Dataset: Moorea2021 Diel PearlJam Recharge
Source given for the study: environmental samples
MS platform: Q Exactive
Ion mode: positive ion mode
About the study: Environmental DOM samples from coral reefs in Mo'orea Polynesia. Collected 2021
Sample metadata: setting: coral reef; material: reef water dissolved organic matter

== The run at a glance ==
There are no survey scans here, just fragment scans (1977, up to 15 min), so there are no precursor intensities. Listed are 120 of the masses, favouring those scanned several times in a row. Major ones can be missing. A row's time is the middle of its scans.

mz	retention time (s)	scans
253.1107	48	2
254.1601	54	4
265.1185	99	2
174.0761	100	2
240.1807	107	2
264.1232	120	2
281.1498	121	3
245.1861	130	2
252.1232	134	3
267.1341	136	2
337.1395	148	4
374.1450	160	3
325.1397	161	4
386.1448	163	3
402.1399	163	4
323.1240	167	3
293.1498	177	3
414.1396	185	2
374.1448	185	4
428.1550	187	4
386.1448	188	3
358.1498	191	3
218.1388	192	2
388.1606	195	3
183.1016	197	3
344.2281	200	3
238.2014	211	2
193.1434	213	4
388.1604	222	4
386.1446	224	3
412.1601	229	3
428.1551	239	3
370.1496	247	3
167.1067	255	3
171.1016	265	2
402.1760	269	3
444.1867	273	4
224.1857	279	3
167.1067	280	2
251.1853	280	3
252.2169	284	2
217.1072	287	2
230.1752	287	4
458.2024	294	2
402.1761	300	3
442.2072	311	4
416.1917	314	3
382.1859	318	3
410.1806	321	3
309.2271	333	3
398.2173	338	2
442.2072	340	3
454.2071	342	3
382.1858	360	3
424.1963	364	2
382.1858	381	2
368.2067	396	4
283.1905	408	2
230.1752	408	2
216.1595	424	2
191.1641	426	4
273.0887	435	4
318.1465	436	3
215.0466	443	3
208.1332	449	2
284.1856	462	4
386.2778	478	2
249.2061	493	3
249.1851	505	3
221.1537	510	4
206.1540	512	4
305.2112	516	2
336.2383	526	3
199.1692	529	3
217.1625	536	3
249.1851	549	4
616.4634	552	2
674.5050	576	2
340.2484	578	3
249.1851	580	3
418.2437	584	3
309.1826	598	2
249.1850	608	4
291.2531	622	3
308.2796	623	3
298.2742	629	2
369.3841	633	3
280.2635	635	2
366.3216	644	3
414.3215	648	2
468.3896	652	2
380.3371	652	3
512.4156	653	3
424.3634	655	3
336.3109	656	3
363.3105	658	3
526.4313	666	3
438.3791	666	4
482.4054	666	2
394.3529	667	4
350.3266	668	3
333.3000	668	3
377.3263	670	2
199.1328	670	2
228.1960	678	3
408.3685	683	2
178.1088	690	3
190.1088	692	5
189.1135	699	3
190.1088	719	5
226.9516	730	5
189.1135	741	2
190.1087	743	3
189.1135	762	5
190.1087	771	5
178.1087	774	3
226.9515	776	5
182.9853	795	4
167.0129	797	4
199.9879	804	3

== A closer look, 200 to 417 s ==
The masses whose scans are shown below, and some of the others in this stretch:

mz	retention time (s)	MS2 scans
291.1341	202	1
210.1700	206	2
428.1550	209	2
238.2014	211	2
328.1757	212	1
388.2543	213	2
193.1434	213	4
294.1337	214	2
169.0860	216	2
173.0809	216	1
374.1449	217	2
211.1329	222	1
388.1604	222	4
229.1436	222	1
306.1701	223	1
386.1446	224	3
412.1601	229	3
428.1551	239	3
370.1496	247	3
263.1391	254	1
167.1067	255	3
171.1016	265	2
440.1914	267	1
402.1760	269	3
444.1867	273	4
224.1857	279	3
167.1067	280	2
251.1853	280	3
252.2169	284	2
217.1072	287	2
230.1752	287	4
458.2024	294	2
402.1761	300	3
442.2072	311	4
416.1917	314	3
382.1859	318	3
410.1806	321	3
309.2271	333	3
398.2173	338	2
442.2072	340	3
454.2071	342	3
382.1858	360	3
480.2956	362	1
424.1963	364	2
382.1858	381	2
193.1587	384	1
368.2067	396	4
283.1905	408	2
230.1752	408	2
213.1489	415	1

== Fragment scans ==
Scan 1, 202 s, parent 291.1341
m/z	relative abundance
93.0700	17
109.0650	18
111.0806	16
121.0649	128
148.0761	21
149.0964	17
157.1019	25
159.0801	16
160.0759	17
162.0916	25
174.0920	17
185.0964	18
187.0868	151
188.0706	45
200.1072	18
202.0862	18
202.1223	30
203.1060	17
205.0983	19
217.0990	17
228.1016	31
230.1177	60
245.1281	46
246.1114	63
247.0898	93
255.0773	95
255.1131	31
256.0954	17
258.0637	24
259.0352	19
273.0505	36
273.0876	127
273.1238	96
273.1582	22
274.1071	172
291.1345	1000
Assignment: Ion formula C15H19N2O4+; adduct and structure open.
Annotated peaks:
- 291.1345 = C15H19N2O4+ (precursor)
- 274.1071 = C15H16NO4+ loss of NH3
- 273.1238 = C15H17N2O3+ loss of H2O
- 255.1131 = C15H15N2O2+ loss of 2 H2O
- 245.1281 = C14H17N2O2+ loss of CH2O2
- 230.1177 = C14H16NO2+ loss of CH3NO2
- 228.1016 = C14H14NO2+ loss of CH5NO2
- 205.0983 = C11H13N2O2+ loss of C4H6O2
- 203.1060 = C13H15O2+ loss of C2H4N2O2
- 202.1223 = C13H16NO+ loss of C2H3NO3
- 202.0862 = C12H12NO2+ loss of C3H7NO2
- 200.1072 = C13H14NO+ loss of C2H5NO3
- 188.0706 = C11H10NO2+
- 187.0868 = C11H11N2O+
- 185.0964 = C13H13O+
- 174.0920 = C11H12NO+
- 162.0916 = C10H12NO+
- 160.0759 = C10H10NO+
- 159.0801 = C11H11O+
- 157.1019 = C12H13+
- 149.0964 = C10H13O+
- 148.0761 = C9H10NO+
- 121.0649 = C8H9O+
- 111.0806 = C7H11O+
- 109.0650 = C7H9O+
- 93.0700 = C7H9+

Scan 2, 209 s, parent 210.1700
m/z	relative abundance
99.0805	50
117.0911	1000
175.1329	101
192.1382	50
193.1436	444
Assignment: C9H24NO4+; most likely C9H20O4 as [M+NH4]+. No structure assigned. Class: Organooxygen compounds.
Annotated peaks:
- 193.1436 = C9H21O4+ loss of NH3
- 175.1329 = C9H19O3+ loss of H2O + NH3
- 117.0911 = C6H13O2+
- 99.0805 = C6H11O+
Structure candidates for C9H20O4 [M+NH4]+, most likely first:
- 0.12 1-[2-(2-hydroxypropoxy)propoxy]propan-2-ol, CC(O)COCC(C)OCC(C)O
- 0.08 3-[3-(3-hydroxypropoxy)propoxy]propan-1-ol, OCCCOCCCOCCCO
- 0.80 not listed

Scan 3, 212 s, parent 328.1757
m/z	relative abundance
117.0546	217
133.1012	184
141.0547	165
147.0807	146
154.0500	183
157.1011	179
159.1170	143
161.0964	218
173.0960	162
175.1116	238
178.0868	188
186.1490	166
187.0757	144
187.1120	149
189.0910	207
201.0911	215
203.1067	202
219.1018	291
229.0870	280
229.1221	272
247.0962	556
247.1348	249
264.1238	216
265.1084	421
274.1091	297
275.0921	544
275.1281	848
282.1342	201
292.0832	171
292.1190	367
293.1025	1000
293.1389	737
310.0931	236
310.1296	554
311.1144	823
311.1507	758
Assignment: Ion formula C16H26NO6+; adduct and structure open.
Annotated peaks:
- 293.1389 = C16H21O5+ loss of H2O + NH3
- 282.1342 = C14H20NO5+ loss of C2H6O
- 275.1281 = C16H19O4+ loss of 2 H2O + NH3
- 264.1238 = C14H18NO4+
- 247.0962 = C14H15O4+
- 229.1221 = C15H17O2+
- 229.0870 = C14H13O3+
- 219.1018 = C13H15O3+
- 203.1067 = C13H15O2+
- 201.0911 = C13H13O2+
- 187.1120 = C13H15O+
- 186.1490 = C10H20NO2+
- 178.0868 = C10H12NO2+
- 175.1116 = C12H15O+
- 173.0960 = C12H13O+
- 161.0964 = C11H13O+
- 159.1170 = C12H15+
- 157.1011 = C12H13+
- 154.0500 = C7H8NO3+
- 147.0807 = C10H11O+
- 141.0547 = C7H9O3+
- 133.1012 = C10H13+
- 117.0546 = C5H9O3+

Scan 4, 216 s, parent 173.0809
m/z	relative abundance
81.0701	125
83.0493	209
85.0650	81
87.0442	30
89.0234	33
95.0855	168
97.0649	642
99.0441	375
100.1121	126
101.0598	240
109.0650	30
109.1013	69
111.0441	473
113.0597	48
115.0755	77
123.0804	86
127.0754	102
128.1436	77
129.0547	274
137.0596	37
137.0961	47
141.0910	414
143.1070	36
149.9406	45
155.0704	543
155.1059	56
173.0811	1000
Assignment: Ion formula C8H13O4+; adduct and structure open. Possibly formed in the source.
Annotated peaks:
- 173.0811 = C8H13O4+ (precursor)
- 155.0704 = C8H11O3+ loss of H2O
- 137.0596 = C8H9O2+ loss of 2 H2O
- 129.0547 = C6H9O3+ loss of C2H4O
- 127.0754 = C7H11O2+ loss of CH2O2
- 115.0755 = C6H11O2+ loss of C2H2O2
- 113.0597 = C6H9O2+ loss of C2H4O2
- 111.0441 = C6H7O2+ loss of C2H6O2
- 109.0650 = C7H9O+ loss of CH2O2 + H2O
- 101.0598 = C5H9O2+ loss of C3H4O2
- 99.0441 = C5H7O2+ loss of C3H6O2
- 97.0649 = C6H9O+ loss of C2H4O3
- 95.0855 = C7H11+ loss of CH2O4
- 89.0234 = C3H5O3+ loss of C5H8O
- 87.0442 = C4H7O2+ loss of C4H6O2
- 85.0650 = C5H9O+ loss of C3H4O3
- 83.0493 = C5H7O+ loss of C3H6O3
- 81.0701 = C6H9+ loss of C2H4O4

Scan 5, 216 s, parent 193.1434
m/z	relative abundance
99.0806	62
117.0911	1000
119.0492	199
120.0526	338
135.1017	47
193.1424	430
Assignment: C9H21O4+; most likely C9H20O4 as [M+H]+. No structure assigned. Class: Organooxygen compounds.
Annotated peaks:
- 193.1424 = C9H21O4+ (precursor)
- 135.1017 = C6H15O3+ loss of C3H6O
- 117.0911 = C6H13O2+ loss of C3H8O2
- 99.0806 = C6H11O+
Structure candidates for C9H20O4 [M+H]+, most likely first:
- 0.06 3-[3-(3-hydroxypropoxy)propoxy]propan-1-ol, OCCCOCCCOCCCO
- 0.06 1-[2-(2-hydroxypropoxy)propoxy]propan-2-ol, CC(O)COCC(C)OCC(C)O
- 0.04 2-[2-(2-hydroxypropoxy)propoxy]propan-1-ol, CC(O)COC(C)COC(C)CO
- 0.04 2-[1-(2-hydroxypropoxy)propan-2-yloxy]propan-1-ol, CC(O)COCC(C)OC(C)CO
- 0.80 not listed

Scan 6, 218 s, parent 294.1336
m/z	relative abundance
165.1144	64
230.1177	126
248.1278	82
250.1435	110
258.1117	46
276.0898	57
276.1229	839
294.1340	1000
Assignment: C15H20NO5+; most likely C15H19NO5 as [M+H]+. No structure assigned.
Annotated peaks:
- 294.1340 = C15H20NO5+ (precursor)
- 276.1229 = C15H18NO4+ loss of H2O
- 250.1435 = C14H20NO3+ loss of CO2
- 248.1278 = C14H18NO3+ loss of CH2O2
- 230.1177 = C14H16NO2+ loss of CH2O2 + H2O

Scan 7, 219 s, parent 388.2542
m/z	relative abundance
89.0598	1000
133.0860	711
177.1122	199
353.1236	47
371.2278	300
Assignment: Octaethylene glycol, OCCOCCOCCOCCOCCOCCOCCOCCO; C16H34O9, [M+NH4]+. No standard was run. Class: Organooxygen compounds.
Annotated peaks:
- 371.2278 = C16H35O9+ loss of NH3
- 177.1122 = C8H17O4+ (piece *CCOCCOCCOCCO)
- 133.0860 = C6H13O3+ (piece *CCOCCOCCO)
- 89.0598 = C4H9O2+ (piece *CCOCCO)
Structure candidates for C16H34O9 [M+NH4]+, most likely first:
- 0.90 Octaethylene glycol, OCCOCCOCCOCCOCCOCCOCCOCCO
- 0.10 not listed

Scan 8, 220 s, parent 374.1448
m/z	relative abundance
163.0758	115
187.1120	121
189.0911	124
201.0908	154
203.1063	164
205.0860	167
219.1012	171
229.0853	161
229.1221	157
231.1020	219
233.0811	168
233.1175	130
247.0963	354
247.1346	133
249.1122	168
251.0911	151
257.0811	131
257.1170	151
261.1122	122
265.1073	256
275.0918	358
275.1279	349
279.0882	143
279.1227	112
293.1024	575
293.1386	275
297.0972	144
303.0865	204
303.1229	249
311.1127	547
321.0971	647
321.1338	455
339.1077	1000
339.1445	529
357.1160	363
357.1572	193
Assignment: C16H24NO9+; most likely C16H20O9 as [M+NH4]+. No structure assigned.
Annotated peaks:
- 339.1077 = C16H19O8+ loss of H2O + NH3
- 321.0971 = C16H17O7+ loss of 2 H2O + NH3
- 311.1127 = C15H19O7+ loss of CH5NO2
- 303.0865 = C16H15O6+
- 297.0972 = C14H17O7+ loss of C2H7NO2
- 293.1024 = C15H17O6+
- 279.1227 = C15H19O5+ loss of CH5NO4
- 275.0918 = C15H15O5+
- 265.1073 = C14H17O5+
- 261.1122 = C15H17O4+
- 257.0811 = C15H13O4+
- 251.0911 = C13H15O5+
- 249.1122 = C14H17O4+
- 247.0963 = C14H15O4+
- 233.1175 = C14H17O3+
- 233.0811 = C13H13O4+
- 231.1020 = C14H15O3+
- 229.1221 = C15H17O2+
- 229.0853 = C14H13O3+
- 219.1012 = C13H15O3+
- 205.0860 = C12H13O3+
- 203.1063 = C13H15O2+
- 201.0908 = C13H13O2+
- 189.0911 = C12H13O2+
- 187.1120 = C13H15O+
- 163.0758 = C10H11O2+

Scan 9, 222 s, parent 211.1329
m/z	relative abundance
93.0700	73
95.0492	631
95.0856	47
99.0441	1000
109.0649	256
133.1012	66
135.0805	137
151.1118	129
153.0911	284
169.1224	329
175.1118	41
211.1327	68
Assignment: Ion formula C12H19O3+; adduct and structure open.
Annotated peaks:
- 211.1327 = C12H19O3+ (precursor)
- 175.1118 = C12H15O+ loss of 2 H2O
- 169.1224 = C10H17O2+ loss of C2H2O
- 153.0911 = C9H13O2+ loss of C3H6O
- 151.1118 = C10H15O+ loss of C2H4O2
- 135.0805 = C9H11O+ loss of C3H8O2
- 133.1012 = C10H13+ loss of C2H6O3
- 109.0649 = C7H9O+
- 99.0441 = C5H7O2+
- 95.0856 = C7H11+
- 95.0492 = C6H7O+
- 93.0700 = C7H9+

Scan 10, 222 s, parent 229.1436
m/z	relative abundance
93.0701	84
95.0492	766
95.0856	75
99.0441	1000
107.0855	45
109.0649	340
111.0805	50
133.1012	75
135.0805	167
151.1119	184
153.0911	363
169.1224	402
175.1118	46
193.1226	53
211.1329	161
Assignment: C12H21O4+; most likely C12H20O4 as [M+H]+. No structure assigned.
Annotated peaks:
- 211.1329 = C12H19O3+ loss of H2O
- 193.1226 = C12H17O2+ loss of 2 H2O
- 175.1118 = C12H15O+ loss of 3 H2O
- 169.1224 = C10H17O2+ loss of C2H4O2
- 153.0911 = C9H13O2+ loss of C3H8O2
- 151.1119 = C10H15O+ loss of C2H6O3
- 135.0805 = C9H11O+
- 133.1012 = C10H13+
- 111.0805 = C7H11O+
- 109.0649 = C7H9O+
- 107.0855 = C8H11+
- 99.0441 = C5H7O2+
- 95.0856 = C7H11+
- 95.0492 = C6H7O+
- 93.0701 = C7H9+

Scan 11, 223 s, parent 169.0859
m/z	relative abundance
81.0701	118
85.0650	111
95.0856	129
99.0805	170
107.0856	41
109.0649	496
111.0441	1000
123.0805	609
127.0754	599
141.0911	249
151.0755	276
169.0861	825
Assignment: Ion formula C9H13O3+; adduct and structure open.
Annotated peaks:
- 169.0861 = C9H13O3+ (precursor)
- 151.0755 = C9H11O2+ loss of H2O
- 141.0911 = C8H13O2+ loss of CO
- 127.0754 = C7H11O2+ loss of C2H2O
- 123.0805 = C8H11O+ loss of CH2O2
- 111.0441 = C6H7O2+ loss of C3H6O
- 109.0649 = C7H9O+ loss of C2H4O2
- 107.0856 = C8H11+ loss of CH2O3
- 99.0805 = C6H11O+ loss of C3H2O2
- 95.0856 = C7H11+ loss of C2H2O3
- 85.0650 = C5H9O+ loss of C4H4O2
- 81.0701 = C6H9+ loss of C3H4O3
Structure candidates for C9H12O3 [M+H]+, most likely first:
- 0.18 3-methyl-2-(3-oxobutyl)-2H-furan-5-one, CC(=O)CCC1OC(=O)C=C1C
- 0.04 Epoxyoxophorone, CC1(C)CC(=O)C2OC2(C)C1=O
- 0.03 2-(3-oxobutyl)cyclopentane-1,3-dione, CC(=O)CCC1C(=O)CCC1=O
- 0.03 CC(=O)CCC1=C(C)COC1=O (in silico)
- 0.72 not listed

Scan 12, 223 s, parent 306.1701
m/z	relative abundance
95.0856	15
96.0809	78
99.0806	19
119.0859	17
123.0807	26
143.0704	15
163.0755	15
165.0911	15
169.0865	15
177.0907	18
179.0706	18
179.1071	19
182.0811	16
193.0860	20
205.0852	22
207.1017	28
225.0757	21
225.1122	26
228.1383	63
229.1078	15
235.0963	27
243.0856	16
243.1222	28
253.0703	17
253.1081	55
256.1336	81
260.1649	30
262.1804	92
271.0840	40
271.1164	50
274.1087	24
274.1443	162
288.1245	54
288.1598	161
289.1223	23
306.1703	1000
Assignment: C17H24NO4+; most likely C17H23NO4 as [M+H]+. No structure assigned.
Annotated peaks:
- 306.1703 = C17H24NO4+ (precursor)
- 288.1598 = C17H22NO3+ loss of H2O
- 274.1443 = C16H20NO3+ loss of CH4O
- 262.1804 = C16H24NO2+ loss of CO2
- 260.1649 = C16H22NO2+ loss of CH2O2
- 256.1336 = C16H18NO2+
- 235.0963 = C13H15O4+ loss of C4H9N
- 228.1383 = C15H18NO+ loss of C2H6O3
- 225.1122 = C12H17O4+ loss of C5H7N
- 207.1017 = C12H15O3+ loss of C5H9NO
- 205.0852 = C12H13O3+
- 193.0860 = C11H13O3+
- 182.0811 = C9H12NO3+
- 179.1071 = C11H15O2+
- 179.0706 = C10H11O3+
- 177.0907 = C11H13O2+
- 169.0865 = C9H13O3+
- 165.0911 = C10H13O2+
- 163.0755 = C10H11O2+
- 143.0704 = C7H11O3+
- 123.0807 = C8H11O+
- 119.0859 = C9H11+
- 99.0806 = C6H11O+
- 96.0809 = C6H10N+
- 95.0856 = C7H11+

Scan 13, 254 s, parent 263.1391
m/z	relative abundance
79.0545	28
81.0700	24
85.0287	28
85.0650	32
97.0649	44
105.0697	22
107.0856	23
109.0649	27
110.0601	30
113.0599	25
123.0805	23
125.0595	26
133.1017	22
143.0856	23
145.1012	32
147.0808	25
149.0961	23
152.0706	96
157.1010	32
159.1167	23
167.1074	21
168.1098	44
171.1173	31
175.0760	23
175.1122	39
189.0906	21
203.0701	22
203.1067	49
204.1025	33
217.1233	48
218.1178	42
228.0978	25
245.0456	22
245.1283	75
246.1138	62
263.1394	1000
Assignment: C14H19N2O3+; most likely C14H18N2O3 as [M+H]+. No structure assigned.
Annotated peaks:
- 263.1394 = C14H19N2O3+ (precursor)
- 245.1283 = C14H17N2O2+ loss of H2O
- 218.1178 = C13H16NO2+ loss of CH3NO
- 204.1025 = C12H14NO2+ loss of C2H5NO
- 203.1067 = C13H15O2+ loss of CH4N2O
- 203.0701 = C12H11O3+ loss of C2H8N2
- 189.0906 = C12H13O2+ loss of C2H6N2O
- 175.1122 = C12H15O+ loss of C2H4N2O2
- 175.0760 = C11H11O2+ loss of C3H8N2O
- 171.1173 = C13H15+ loss of CH4N2O3
- 167.1074 = C10H15O2+ loss of C4H4N2O
- 159.1167 = C12H15+
- 157.1010 = C12H13+
- 152.0706 = C8H10NO2+
- 149.0961 = C10H13O+
- 147.0808 = C10H11O+
- 145.1012 = C11H13+
- 143.0856 = C11H11+
- 133.1017 = C10H13+
- 125.0595 = C7H9O2+
- 123.0805 = C8H11O+
- 113.0599 = C6H9O2+
- 110.0601 = C6H8NO+
- 109.0649 = C7H9O+
- 107.0856 = C8H11+
- 105.0697 = C8H9+
- 97.0649 = C6H9O+
- 85.0650 = C5H9O+
- 85.0287 = C4H5O2+
- 81.0700 = C6H9+
- 79.0545 = C6H7+
Structure candidates for C14H18N2O3 [M+H]+, most likely first:
- 0.46 Reposal, CCC1(C2=CC3CCC(C2)C3)C(=O)NC(=O)NC1=O
- 0.54 not listed

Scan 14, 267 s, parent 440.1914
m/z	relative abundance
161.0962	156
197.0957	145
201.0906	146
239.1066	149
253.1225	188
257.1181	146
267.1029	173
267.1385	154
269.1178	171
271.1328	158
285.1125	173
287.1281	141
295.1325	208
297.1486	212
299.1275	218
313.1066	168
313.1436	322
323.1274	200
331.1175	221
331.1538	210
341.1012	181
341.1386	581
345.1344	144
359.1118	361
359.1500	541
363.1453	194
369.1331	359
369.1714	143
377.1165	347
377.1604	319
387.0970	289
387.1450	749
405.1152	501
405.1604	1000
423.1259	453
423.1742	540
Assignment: C21H30NO9+; most likely C21H26O9 as [M+NH4]+. No structure assigned.
Annotated peaks:
- 387.1450 = C21H23O7+ loss of 2 H2O + NH3
- 377.1604 = C20H25O7+ loss of CH5NO2
- 369.1331 = C21H21O6+
- 363.1453 = C19H23O7+ loss of C2H7NO2
- 359.1500 = C20H23O6+
- 359.1118 = C19H19O7+
- 345.1344 = C19H21O6+
- 341.1386 = C20H21O5+
- 341.1012 = C19H17O6+
- 331.1538 = C19H23O5+
- 331.1175 = C18H19O6+
- 323.1274 = C20H19O4+
- 313.1436 = C19H21O4+
- 313.1066 = C18H17O5+
- 299.1275 = C18H19O4+
- 297.1486 = C19H21O3+
- 295.1325 = C19H19O3+
- 287.1281 = C17H19O4+
- 271.1328 = C17H19O3+
- 267.1385 = C18H19O2+
- 257.1181 = C16H17O3+
- 239.1066 = C16H15O2+
- 201.0906 = C13H13O2+
- 197.0957 = C14H13O+
- 161.0962 = C11H13O+

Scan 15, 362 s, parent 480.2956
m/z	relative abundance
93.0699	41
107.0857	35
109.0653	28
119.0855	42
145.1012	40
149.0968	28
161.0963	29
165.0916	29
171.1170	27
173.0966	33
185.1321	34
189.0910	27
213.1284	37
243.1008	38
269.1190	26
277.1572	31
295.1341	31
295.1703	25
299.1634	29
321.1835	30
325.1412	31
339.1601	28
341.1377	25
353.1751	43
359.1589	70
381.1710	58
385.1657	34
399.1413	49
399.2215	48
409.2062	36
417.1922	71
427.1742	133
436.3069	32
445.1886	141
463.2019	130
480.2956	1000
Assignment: Ion formula probably C26H42NO7+.

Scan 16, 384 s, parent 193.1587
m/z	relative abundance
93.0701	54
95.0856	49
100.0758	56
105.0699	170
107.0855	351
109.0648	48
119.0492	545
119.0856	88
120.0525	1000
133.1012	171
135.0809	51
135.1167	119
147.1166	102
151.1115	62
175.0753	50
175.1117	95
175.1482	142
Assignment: Ion formula C13H21O+; adduct and structure open.

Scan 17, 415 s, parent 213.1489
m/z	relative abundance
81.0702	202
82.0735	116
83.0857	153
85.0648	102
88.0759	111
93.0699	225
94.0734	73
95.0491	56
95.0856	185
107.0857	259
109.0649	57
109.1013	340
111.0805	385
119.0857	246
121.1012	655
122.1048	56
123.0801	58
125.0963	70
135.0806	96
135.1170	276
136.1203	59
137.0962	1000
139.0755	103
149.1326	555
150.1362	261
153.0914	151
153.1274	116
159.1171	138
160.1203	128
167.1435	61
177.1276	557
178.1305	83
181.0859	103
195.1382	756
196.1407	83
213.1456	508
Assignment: Mass differences fit H2O to 195.1382, 2 H2O to 177.1276, 3 H2O to 159.1171, CH2O2 + H2O to 149.1326. Small ions: 167.1435 C11H19O+, 153.1274 C10H17O+, 153.0914 C9H13O2+, 149.1326 C11H17+, 139.0755 C8H11O2+, 137.0962 C9H13O+, 135.1170 C10H15+, 125.0963 C8H13O+, 123.0801 C8H11O+, 121.1012 C9H13+, 111.0805 C7H11O+, 109.1013 C8H13+, 109.0649 C7H9O+, 107.0857 C8H11+, 95.0856 C7H11+, 95.0491 C6H7O+, 93.0699 C7H9+, 85.0648 C5H9O+, 83.0857 C6H11+, 81.0702 C6H9+. No confident formula. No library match.

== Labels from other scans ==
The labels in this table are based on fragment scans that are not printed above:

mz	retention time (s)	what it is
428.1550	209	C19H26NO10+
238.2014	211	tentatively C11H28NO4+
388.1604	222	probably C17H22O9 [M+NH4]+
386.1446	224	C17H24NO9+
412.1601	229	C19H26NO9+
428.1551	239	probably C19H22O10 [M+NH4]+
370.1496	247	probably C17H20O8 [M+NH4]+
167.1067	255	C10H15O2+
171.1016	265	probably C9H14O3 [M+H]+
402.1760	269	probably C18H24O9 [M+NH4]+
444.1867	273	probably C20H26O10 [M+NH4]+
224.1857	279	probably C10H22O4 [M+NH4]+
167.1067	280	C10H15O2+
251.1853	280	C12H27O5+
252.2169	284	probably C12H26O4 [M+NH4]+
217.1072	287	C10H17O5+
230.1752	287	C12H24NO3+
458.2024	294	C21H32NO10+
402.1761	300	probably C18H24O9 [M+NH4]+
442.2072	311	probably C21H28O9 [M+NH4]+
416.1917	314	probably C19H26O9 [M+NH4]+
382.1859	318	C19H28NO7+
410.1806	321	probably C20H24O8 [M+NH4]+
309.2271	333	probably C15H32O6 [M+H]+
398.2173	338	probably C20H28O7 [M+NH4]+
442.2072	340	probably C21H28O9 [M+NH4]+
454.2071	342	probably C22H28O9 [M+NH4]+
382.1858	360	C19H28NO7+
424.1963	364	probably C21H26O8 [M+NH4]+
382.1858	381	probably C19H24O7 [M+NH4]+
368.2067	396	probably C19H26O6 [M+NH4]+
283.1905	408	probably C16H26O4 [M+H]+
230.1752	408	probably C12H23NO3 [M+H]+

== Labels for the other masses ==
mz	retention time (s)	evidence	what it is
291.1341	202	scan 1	C15H19N2O4+
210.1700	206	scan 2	probably C9H20O4 [M+NH4]+
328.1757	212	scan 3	C16H26NO6+
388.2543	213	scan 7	Octaethylene glycol, C16H34O9 [M+NH4]+, usually a lab contaminant
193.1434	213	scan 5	probably C9H20O4 [M+H]+
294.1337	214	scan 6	probably C15H19NO5 [M+H]+
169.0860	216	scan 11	C9H13O3+
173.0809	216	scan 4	C8H13O4+
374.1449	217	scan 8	probably C16H20O9 [M+NH4]+
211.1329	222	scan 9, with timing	probably [M+H-H2O]+ of the molecule that gives 229.1436 (C12H20O4)
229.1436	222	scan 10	probably C12H20O4 [M+H]+
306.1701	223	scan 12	probably C17H23NO4 [M+H]+
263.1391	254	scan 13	probably C14H18N2O3 [M+H]+
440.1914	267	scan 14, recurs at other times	probably C21H26O9 [M+NH4]+ (perhaps background, or a peak's tail)
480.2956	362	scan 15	tentatively C26H42NO7+
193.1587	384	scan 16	probably C13H21O+
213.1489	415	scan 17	unassigned

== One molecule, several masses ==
- At 222 s, 2 masses probably come from one molecule, C12H20O4: 229.1436 [M+H]+ and 211.1329 [M+H-H2O]+.